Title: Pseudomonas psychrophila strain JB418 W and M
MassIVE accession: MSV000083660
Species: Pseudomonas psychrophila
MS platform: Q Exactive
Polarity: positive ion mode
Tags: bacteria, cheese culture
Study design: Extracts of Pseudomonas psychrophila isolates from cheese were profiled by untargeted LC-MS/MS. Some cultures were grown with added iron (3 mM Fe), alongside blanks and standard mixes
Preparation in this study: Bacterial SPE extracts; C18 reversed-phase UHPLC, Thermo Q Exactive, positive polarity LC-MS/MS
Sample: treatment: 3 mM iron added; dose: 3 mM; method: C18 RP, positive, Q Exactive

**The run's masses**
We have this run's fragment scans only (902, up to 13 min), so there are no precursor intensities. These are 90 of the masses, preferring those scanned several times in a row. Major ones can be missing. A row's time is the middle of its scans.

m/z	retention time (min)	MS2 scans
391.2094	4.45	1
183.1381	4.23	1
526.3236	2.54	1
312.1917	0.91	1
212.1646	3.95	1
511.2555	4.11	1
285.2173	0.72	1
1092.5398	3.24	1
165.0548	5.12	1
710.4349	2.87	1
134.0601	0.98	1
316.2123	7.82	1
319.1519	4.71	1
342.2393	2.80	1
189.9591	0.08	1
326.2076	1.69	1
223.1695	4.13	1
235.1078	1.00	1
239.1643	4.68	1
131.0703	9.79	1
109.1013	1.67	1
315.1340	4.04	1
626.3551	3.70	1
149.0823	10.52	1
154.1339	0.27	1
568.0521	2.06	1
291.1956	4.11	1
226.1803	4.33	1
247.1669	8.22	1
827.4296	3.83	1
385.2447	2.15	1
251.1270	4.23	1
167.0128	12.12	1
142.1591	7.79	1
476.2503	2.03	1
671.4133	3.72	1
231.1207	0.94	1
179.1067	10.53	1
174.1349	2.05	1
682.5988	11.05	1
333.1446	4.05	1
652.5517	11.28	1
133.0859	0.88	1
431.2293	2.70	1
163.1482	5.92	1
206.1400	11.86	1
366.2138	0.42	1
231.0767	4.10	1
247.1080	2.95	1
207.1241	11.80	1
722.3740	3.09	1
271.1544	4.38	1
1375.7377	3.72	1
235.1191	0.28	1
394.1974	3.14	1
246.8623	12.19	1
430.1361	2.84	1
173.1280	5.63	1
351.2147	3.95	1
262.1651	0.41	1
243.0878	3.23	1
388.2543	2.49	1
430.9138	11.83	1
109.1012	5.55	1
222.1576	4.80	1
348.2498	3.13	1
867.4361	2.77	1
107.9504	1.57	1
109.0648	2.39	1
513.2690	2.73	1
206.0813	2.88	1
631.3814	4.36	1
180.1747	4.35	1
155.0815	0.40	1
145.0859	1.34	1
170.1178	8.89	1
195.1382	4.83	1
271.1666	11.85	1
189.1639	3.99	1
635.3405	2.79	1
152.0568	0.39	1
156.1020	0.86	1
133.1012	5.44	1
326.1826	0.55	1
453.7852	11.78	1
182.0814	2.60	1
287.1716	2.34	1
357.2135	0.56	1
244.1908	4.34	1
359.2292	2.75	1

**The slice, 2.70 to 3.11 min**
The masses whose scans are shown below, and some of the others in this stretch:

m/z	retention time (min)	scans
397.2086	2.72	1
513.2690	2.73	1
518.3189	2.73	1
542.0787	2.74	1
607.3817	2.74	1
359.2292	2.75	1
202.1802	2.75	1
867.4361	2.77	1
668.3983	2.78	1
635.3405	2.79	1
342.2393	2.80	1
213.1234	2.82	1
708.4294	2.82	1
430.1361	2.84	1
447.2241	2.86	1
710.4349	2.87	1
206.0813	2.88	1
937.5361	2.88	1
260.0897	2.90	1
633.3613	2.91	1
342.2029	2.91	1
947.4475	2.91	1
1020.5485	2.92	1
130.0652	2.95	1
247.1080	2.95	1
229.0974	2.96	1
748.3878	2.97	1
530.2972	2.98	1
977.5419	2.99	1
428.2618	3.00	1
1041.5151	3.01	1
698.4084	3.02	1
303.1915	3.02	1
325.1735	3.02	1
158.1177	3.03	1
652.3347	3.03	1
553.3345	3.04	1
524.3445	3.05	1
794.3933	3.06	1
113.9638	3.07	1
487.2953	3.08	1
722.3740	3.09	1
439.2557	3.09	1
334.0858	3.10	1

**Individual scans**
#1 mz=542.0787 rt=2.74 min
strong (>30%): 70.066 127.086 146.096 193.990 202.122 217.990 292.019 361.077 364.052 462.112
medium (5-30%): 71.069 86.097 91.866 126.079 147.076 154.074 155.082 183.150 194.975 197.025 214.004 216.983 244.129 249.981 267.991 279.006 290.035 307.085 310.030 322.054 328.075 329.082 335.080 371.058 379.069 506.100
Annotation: Mass differences fit HPO3 to 462.112. Fragments with one fitting formula: 147.076 C5H11N2O3+, 146.096 C10H12N+, 127.086 C6H11N2O+, 86.097 C5H12N+, 70.066 C4H8N+. Commonly read as 86.097 (leucine or isoleucine immonium), 70.066 (proline immonium), though other structures fit. Formula: undetermined. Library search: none.

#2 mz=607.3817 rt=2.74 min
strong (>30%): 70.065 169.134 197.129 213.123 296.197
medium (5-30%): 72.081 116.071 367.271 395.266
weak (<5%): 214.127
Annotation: Tentatively CC(C)C(NC(=O)C1CCCN1)C(=O)NC(C(=O)NC(C(=O)N1CCCC1C(=O)N1CCCC1C(=O)O)C(C)C)C(C)C or a related isomer (C30H50N6O7, [M+H]+). Estimated probability 0.62.
Peak assignments:
  395.266: C20H35N4O4+
  367.271: C19H35N4O3+
  296.197: C15H26N3O3+
  213.123: C10H17N2O3+
  197.129: C10H17N2O2+
  169.134: C9H17N2O+
  116.071: C5H10NO2+
  72.081: C4H10N+
  70.065: C4H8N+

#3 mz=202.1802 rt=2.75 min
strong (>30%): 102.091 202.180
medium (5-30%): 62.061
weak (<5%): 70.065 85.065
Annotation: [M+H]+ of C11H23NO2; best candidate, uncertain: 4-Hydroxy-1-(2-hydroxyethyl)-2,2,6,6-tetramethylpiperidine, CC1(C)CC(O)CC(C)(C)N1CCO. Estimated probability 0.51.
Possible structures for C11H23NO2 [M+H]+ (probability):
  4-Hydroxy-1-(2-hydroxyethyl)-2,2,6,6-tetramethylpiperidine, CC1(C)CC(O)CC(C)(C)N1CCO, p=51%
  1-(2-hydroxyethyl)-2,2,5,6-tetramethylpiperidin-4-ol, CC1C(O)CC(C)(C)N(CCO)C1C, p=4%
  1-(2-hydroxyethyl)-2,2,5,5-tetramethylpiperidin-4-ol, CC1(C)CN(CCO)C(C)(C)CC1O, p=4%
  something else, p=41%
Peak assignments:
  202.180: C11H24NO2+ precursor
  102.091: C5H12NO+
  85.065: C5H9O+
  70.065: C4H8N+
  62.061: C2H8NO+

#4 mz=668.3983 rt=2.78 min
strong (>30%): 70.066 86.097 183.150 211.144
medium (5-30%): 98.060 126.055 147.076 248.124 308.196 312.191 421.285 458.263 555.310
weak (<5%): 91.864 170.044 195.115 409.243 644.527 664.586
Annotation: Tentatively CCC(C)C(N)C(=O)N1CCCC1C(=O)N1CCCC1C(=O)NC(CC(C)C)C(=O)NC(C(=O)NC(CCC(N)=O)C(=O)O)C(C)O or a related isomer (C31H53N7O9, [M+H]+). Estimated probability 0.52. Likely class: Polypeptides.
Possible structures for C31H53N7O9 [M+H]+ (probability):
  CCC(C)C(N)C(=O)N1CCCC1C(=O)N1CCCC1C(=O)NC(CC(C)C)C(=O)NC(C(=O)NC(CCC(N)=O)C(=O)O)C(C)O, p=20%
  something else, p=80%
Peak assignments:
  409.243: C19H37O9+
  312.191: C15H26N3O4+
  308.196: C16H26N3O3+
  248.124: C9H18N3O5+
  211.144: C11H19N2O2+
  183.150: C10H19N2O+
  170.044: C7H8NO4+
  147.076: C5H11N2O3+
  126.055: C6H8NO2+
  98.060: C5H8NO+
  86.097: C5H12N+
  70.066: C4H8N+

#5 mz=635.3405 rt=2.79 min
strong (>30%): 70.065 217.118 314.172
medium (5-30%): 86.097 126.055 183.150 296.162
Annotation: Tentative composition C30H47N6O9+. Estimated probability 0.89.
Peak assignments:
  314.172: C14H24N3O5+
  217.118: C9H17N2O4+
  183.150: C10H19N2O+
  126.055: C6H8NO2+
  86.097: C5H12N+
  70.065: C4H8N+

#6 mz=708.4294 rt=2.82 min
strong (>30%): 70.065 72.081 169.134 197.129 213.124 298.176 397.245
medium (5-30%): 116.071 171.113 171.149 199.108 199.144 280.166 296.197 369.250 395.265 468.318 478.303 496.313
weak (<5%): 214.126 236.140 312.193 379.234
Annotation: Tentatively CC(C)C(NC(=O)C(NC(=O)C1CCCN1C(=O)C(N)C(C)O)C(C)C)C(=O)NC(C(=O)N1CCCC1C(=O)N1CCCC1C(=O)O)C(C)C or a related isomer (C34H57N7O9, [M+H]+). Estimated probability 0.54. Likely class: Polypeptides.
Peak assignments:
  496.313: C24H42N5O6+
  478.303: C24H40N5O5+
  468.318: C23H42N5O5+
  397.245: C19H33N4O5+
  395.265: C20H35N4O4+
  298.176: C14H24N3O4+
  296.197: C15H26N3O3+
  280.166: C14H22N3O3+
  236.140: C12H18N3O2+
  213.124: C10H17N2O3+
  199.144: C10H19N2O2+
  199.108: C9H15N2O3+
  197.129: C10H17N2O2+
  171.149: C9H19N2O+
  171.113: C8H15N2O2+
  169.134: C9H17N2O+
  116.071: C5H10NO2+
  72.081: C4H10N+
  70.065: C4H8N+

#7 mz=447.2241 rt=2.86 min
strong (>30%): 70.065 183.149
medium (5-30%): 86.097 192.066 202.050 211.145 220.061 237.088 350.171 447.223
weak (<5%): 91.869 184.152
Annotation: Tentative composition C22H31N4O6+. The call may need more than this one scan. Estimated probability 0.69.
Possible structures for C22H30N4O6 [M+H]+ (probability):
  CCC(C)C(N)C(=O)NC(Cc1c[nH]c2ccccc12)C(=O)NC(CCC(=O)O)C(=O)O, p=20%
  CC(C)CC(N)C(=O)NC(Cc1c[nH]c2ccccc12)C(=O)NC(CCC(=O)O)C(=O)O, p=3%
  something else, p=77%
Peak assignments:
  447.223: C22H31N4O6+ precursor
  350.171: C17H24N3O5+ loss of C5H7NO
  237.088: C11H13N2O4+
  220.061: C11H10NO4+
  202.050: C11H8NO3+
  192.066: C10H10NO3+
  183.149: C10H19N2O+
  86.097: C5H12N+
  70.065: C4H8N+

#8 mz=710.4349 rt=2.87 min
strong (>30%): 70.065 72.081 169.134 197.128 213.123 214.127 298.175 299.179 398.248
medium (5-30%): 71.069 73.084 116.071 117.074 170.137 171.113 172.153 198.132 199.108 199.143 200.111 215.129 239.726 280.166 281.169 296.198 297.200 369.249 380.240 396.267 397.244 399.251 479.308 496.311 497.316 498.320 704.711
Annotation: Fragments with one fitting formula: 171.113 C8H15N2O2+, 169.134 C9H17N2O+, 116.071 C5H10NO2+, 72.081 C4H10N+, 70.065 C4H8N+. Commonly read as 70.065 (proline immonium), though other structures fit. Formula: undetermined. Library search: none.

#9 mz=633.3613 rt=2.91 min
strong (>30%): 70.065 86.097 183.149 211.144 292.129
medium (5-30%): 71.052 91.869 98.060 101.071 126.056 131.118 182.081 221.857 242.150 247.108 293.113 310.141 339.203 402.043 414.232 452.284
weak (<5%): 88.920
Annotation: Tentatively CCC(C)C(N)C(=O)N1CCCC1C(=O)NC(C(=O)NC(CCC(N)=O)C(=O)NC(Cc1ccc(O)cc1)C(=O)O)C(C)CC or a related isomer (C31H48N6O8, [M+H]+). Estimated probability 0.52. Likely class: Polypeptides.
Peak assignments:
  339.203: C16H27N4O4+
  310.141: C14H20N3O5+
  293.113: C14H17N2O5+
  292.129: C14H18N3O4+
  247.108: C13H15N2O3+
  242.150: C11H20N3O3+
  211.144: C11H19N2O2+
  183.149: C10H19N2O+
  182.081: C9H12NO3+
  131.118: C6H15N2O+
  126.056: C6H8NO2+
  101.071: C4H9N2O+
  98.060: C5H8NO+
  86.097: C5H12N+
  70.065: C4H8N+

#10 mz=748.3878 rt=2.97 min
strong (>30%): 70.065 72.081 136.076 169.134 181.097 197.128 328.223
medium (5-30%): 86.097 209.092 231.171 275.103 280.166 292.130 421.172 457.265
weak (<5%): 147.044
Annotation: Tentatively CC(C)CC(NC(=O)C(NC(=O)C1CCCN1C(=O)C(CCC(=O)O)NC(=O)C(CCC(N)=O)NC(=O)C(N)Cc1ccc(O)cc1)C(C)C)C(=O)O or a related isomer (C35H53N7O11, [M+H]+). Estimated probability 0.54. Likely class: Carboxylic acids and derivatives.
Peak assignments:
  421.172: C19H25N4O7+
  328.223: C16H30N3O4+
  292.130: C14H18N3O4+
  280.166: C14H22N3O3+
  275.103: C14H15N2O4+
  231.171: C11H23N2O3+
  209.092: C10H13N2O3+
  197.128: C10H17N2O2+
  181.097: C9H13N2O2+
  169.134: C9H17N2O+
  147.044: C9H7O2+
  136.076: C8H10NO+
  86.097: C5H12N+
  72.081: C4H10N+
  70.065: C4H8N+

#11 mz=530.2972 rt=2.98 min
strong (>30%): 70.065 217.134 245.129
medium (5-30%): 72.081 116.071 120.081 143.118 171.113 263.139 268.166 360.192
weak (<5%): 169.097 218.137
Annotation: C27H40N5O6+; most likely C27H39N5O6 as [M+H]+. No structure assigned. Estimated probability 0.89. Likely class: Polypeptides.
Peak assignments:
  360.192: C19H26N3O4+
  268.166: C13H22N3O3+
  263.139: C14H19N2O3+
  245.129: C14H17N2O2+
  217.134: C13H17N2O+
  171.113: C8H15N2O2+
  169.097: C8H13N2O2+
  143.118: C7H15N2O+
  120.081: C8H10N+
  116.071: C5H10NO2+
  72.081: C4H10N+
  70.065: C4H8N+

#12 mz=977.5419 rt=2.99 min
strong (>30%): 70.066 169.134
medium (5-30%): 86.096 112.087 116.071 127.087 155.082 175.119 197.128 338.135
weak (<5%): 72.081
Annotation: Tentative composition C44H73N12O13+. Estimated probability 0.56.
Peak assignments:
  197.128: C10H17N2O2+
  175.119: C6H15N4O2+
  169.134: C9H17N2O+
  155.082: C7H11N2O2+
  127.087: C6H11N2O+
  116.071: C5H10NO2+
  112.087: C5H10N3+
  86.096: C5H12N+
  72.081: C4H10N+
  70.066: C4H8N+

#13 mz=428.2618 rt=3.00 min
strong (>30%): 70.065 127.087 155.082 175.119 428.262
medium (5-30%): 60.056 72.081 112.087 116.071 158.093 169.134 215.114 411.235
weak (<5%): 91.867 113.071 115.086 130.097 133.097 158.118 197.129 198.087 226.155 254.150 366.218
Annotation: C18H34N7O5+; most likely C18H33N7O5 as [M+H]+. No structure assigned. Estimated probability 0.99.
Peak assignments:
  428.262: C18H34N7O5+ precursor
  411.235: C18H31N6O5+ loss of NH3
  254.150: C12H20N3O3+
  226.155: C11H20N3O2+
  215.114: C8H15N4O3+
  198.087: C8H12N3O3+
  197.129: C10H17N2O2+
  175.119: C6H15N4O2+
  169.134: C9H17N2O+
  158.118: C8H16NO2+
  158.093: C6H12N3O2+
  155.082: C7H11N2O2+
  133.097: C5H13N2O2+
  130.097: C5H12N3O+
  127.087: C6H11N2O+
  116.071: C5H10NO2+
  115.086: C5H11N2O+
  113.071: C5H9N2O+
  112.087: C5H10N3+
  72.081: C4H10N+
  70.065: C4H8N+

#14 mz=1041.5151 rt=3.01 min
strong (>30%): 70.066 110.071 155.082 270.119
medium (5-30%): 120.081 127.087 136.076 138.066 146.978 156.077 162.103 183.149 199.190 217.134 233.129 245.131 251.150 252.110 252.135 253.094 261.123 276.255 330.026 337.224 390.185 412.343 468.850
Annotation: Tentatively CCC(C)C(NC(=O)C1CCCN1C(=O)CNC(=O)C1CCCN1C(=O)C(Cc1ccccc1)NC(=O)C1CCCN1C(=O)C(N)Cc1ccc(O)cc1)C(=O)NC(Cc1cnc[nH]1)C(=O)NC(CC(N)=O)C(=O)O or a related isomer (C51H68N12O12, [M+H]+). Estimated probability 0.51. Likely class: Carboxylic acids and derivatives.
Possible structures for C51H68N12O12 [M+H]+ (probability):
  CCC(C)C(NC(=O)C1CCCN1C(=O)CNC(=O)C1CCCN1C(=O)C(Cc1ccccc1)NC(=O)C1CCCN1C(=O)C(N)Cc1ccc(O)cc1)C(=O)NC(Cc1cnc[nH]1)C(=O)NC(CC(N)=O)C(=O)O, p=11%
  something else, p=89%
Peak assignments:
  337.224: C17H29N4O3+
  261.123: C14H17N2O3+
  253.094: C11H9N8+
  252.135: C12H18N3O3+
  252.110: C10H14N5O3+
  233.129: C13H17N2O2+
  217.134: C13H17N2O+
  183.149: C10H19N2O+
  162.103: C9H12N3+
  156.077: C6H10N3O2+
  155.082: C7H11N2O2+
  138.066: C6H8N3O+
  136.076: C8H10NO+
  127.087: C6H11N2O+
  120.081: C8H10N+
  110.071: C5H8N3+
  70.066: C4H8N+

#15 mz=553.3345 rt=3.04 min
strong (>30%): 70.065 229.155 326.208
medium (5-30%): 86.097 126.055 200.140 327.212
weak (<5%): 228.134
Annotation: Tentatively CCC(C)C(NC(=O)C(N)CC(N)=O)C(=O)N1CCCC1C(=O)N1CCCC1C(=O)NC(CC(C)C)C(=O)O or a related isomer (C26H44N6O7, [M+H]+). Estimated probability 0.53. Likely class: Polypeptides.
Peak assignments:
  326.208: C16H28N3O4+
  229.155: C11H21N2O3+
  228.134: C10H18N3O3+
  200.140: C9H18N3O2+
  126.055: C6H8NO2+
  86.097: C5H12N+
  70.065: C4H8N+

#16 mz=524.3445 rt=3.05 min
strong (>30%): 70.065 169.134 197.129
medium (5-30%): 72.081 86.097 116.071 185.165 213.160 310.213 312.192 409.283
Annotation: Tentatively CC(C)CC(NC(=O)C(N)C(C)C)C(=O)N1CCCC1C(=O)NC(C(=O)N1CCCC1C(=O)O)C(C)C or a related isomer (C26H45N5O6, [M+H]+). Estimated probability 0.61. Likely class: Polypeptides.
Peak assignments:
  312.192: C15H26N3O4+
  310.213: C16H28N3O3+
  213.160: C11H21N2O2+
  197.129: C10H17N2O2+
  185.165: C10H21N2O+
  169.134: C9H17N2O+
  116.071: C5H10NO2+
  86.097: C5H12N+
  72.081: C4H10N+
  70.065: C4H8N+

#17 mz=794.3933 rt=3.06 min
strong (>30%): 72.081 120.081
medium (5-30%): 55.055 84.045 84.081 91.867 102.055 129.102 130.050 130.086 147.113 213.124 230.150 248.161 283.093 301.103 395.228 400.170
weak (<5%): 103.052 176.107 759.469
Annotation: C36H56N7O13+; most likely C36H55N7O13 as [M+H]+. No structure assigned. Estimated probability 0.90. Likely class: Carboxylic acids and derivatives.
Peak assignments:
  400.170: C29H22NO+
  395.228: C18H35O9+
  301.103: C12H17N2O7+
  283.093: C12H15N2O6+
  248.161: C10H22N3O4+
  230.150: C10H20N3O3+
  213.124: C10H17N2O3+
  176.107: C11H14NO+
  147.113: C6H15N2O2+
  130.086: C6H12NO2+
  130.050: C5H8NO3+
  129.102: C6H13N2O+
  120.081: C8H10N+
  102.055: C4H8NO2+
  84.081: C5H10N+
  84.045: C4H6NO+
  72.081: C4H10N+
  55.055: C4H7+

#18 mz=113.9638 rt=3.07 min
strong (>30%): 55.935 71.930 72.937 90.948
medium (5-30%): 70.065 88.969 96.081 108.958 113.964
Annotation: Likely inorganic or metal-containing ion. Estimated probability 0.80.

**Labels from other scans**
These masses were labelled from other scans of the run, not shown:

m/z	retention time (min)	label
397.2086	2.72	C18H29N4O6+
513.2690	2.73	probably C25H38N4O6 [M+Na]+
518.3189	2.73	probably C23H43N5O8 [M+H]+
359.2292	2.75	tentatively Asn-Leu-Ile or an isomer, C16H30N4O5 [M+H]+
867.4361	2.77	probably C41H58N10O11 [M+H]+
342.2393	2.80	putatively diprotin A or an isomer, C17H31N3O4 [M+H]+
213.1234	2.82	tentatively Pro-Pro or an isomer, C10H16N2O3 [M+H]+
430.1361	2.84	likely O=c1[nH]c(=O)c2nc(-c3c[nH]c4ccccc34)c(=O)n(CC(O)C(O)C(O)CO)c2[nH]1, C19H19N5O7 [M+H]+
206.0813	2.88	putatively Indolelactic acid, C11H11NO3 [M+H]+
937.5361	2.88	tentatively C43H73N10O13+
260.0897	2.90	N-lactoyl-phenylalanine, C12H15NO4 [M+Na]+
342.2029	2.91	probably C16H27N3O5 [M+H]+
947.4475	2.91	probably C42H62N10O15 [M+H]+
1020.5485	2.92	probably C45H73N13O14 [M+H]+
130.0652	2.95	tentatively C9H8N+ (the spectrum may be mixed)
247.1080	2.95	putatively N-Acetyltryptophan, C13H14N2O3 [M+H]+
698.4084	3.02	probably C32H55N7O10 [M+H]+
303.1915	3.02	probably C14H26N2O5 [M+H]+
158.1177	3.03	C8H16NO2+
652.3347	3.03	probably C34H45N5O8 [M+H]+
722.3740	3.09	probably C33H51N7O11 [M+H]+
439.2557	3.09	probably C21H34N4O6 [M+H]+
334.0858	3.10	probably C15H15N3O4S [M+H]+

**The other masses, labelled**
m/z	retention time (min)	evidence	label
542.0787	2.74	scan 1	unknown
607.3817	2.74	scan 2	tentatively CC(C)C(NC(=O)C1CCCN1)C(=O)NC(C(=O)NC(C(=O)N1CCCC1C(=O)N1CCCC1C(=O)O)C(C)C)C(C)C or an isomer, C30H50N6O7 [M+H]+
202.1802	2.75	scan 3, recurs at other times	tentatively 4-Hydroxy-1-(2-hydroxyethyl)-2,2,6,6-tetramethylpiperidine, C11H23NO2 [M+H]+, usually a lab contaminant (perhaps background, or a peak's tail)
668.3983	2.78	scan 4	tentatively CCC(C)C(N)C(=O)N1CCCC1C(=O)N1CCCC1C(=O)NC(CC(C)C)C(=O)NC(C(=O)NC(CCC(N)=O)C(=O)O)C(C)O or an isomer, C31H53N7O9 [M+H]+
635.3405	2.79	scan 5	tentatively C30H47N6O9+
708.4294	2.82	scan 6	tentatively CC(C)C(NC(=O)C(NC(=O)C1CCCN1C(=O)C(N)C(C)O)C(C)C)C(=O)NC(C(=O)N1CCCC1C(=O)N1CCCC1C(=O)O)C(C)C or an isomer, C34H57N7O9 [M+H]+
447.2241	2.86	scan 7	tentatively C22H31N4O6+
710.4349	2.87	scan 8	unknown
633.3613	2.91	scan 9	tentatively CCC(C)C(N)C(=O)N1CCCC1C(=O)NC(C(=O)NC(CCC(N)=O)C(=O)NC(Cc1ccc(O)cc1)C(=O)O)C(C)CC or an isomer, C31H48N6O8 [M+H]+
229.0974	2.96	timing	probably [M+H-H2O]+ of the molecule that gives 247.1080 (putatively N-Acetyltryptophan)
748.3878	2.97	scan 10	tentatively CC(C)CC(NC(=O)C(NC(=O)C1CCCN1C(=O)C(CCC(=O)O)NC(=O)C(CCC(N)=O)NC(=O)C(N)Cc1ccc(O)cc1)C(C)C)C(=O)O or an isomer, C35H53N7O11 [M+H]+
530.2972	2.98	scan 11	probably C27H39N5O6 [M+H]+
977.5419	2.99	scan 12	tentatively C44H73N12O13+
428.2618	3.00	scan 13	probably C18H33N7O5 [M+H]+
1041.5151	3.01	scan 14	tentatively CCC(C)C(NC(=O)C1CCCN1C(=O)CNC(=O)C1CCCN1C(=O)C(Cc1ccccc1)NC(=O)C1CCCN1C(=O)C(N)Cc1ccc(O)cc1)C(=O)NC(Cc1cnc[nH]1)C(=O)NC(CC(N)=O)C(=O)O or an isomer, C51H68N12O12 [M+H]+
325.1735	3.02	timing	probably [M+Na]+ of the molecule that gives 303.1915 (C14H26N2O5)
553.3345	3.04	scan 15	tentatively CCC(C)C(NC(=O)C(N)CC(N)=O)C(=O)N1CCCC1C(=O)N1CCCC1C(=O)NC(CC(C)C)C(=O)O or an isomer, C26H44N6O7 [M+H]+
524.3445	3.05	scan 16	tentatively CC(C)CC(NC(=O)C(N)C(C)C)C(=O)N1CCCC1C(=O)NC(C(=O)N1CCCC1C(=O)O)C(C)C or an isomer, C26H45N5O6 [M+H]+
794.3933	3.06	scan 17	probably C36H55N7O13 [M+H]+
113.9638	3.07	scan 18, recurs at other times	probably an inorganic or metal-containing ion (perhaps background, or a peak's tail)
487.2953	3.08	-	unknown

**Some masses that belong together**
- At 2.95 min, 2 masses probably come from one molecule, putatively N-Acetyltryptophan (C13H14N2O3): 247.1080 [M+H]+ and 229.0974 [M+H-H2O]+.
- At 3.02 min, 2 masses probably come from one molecule, C14H26N2O5: 303.1915 [M+H]+ and 325.1735 [M+Na]+.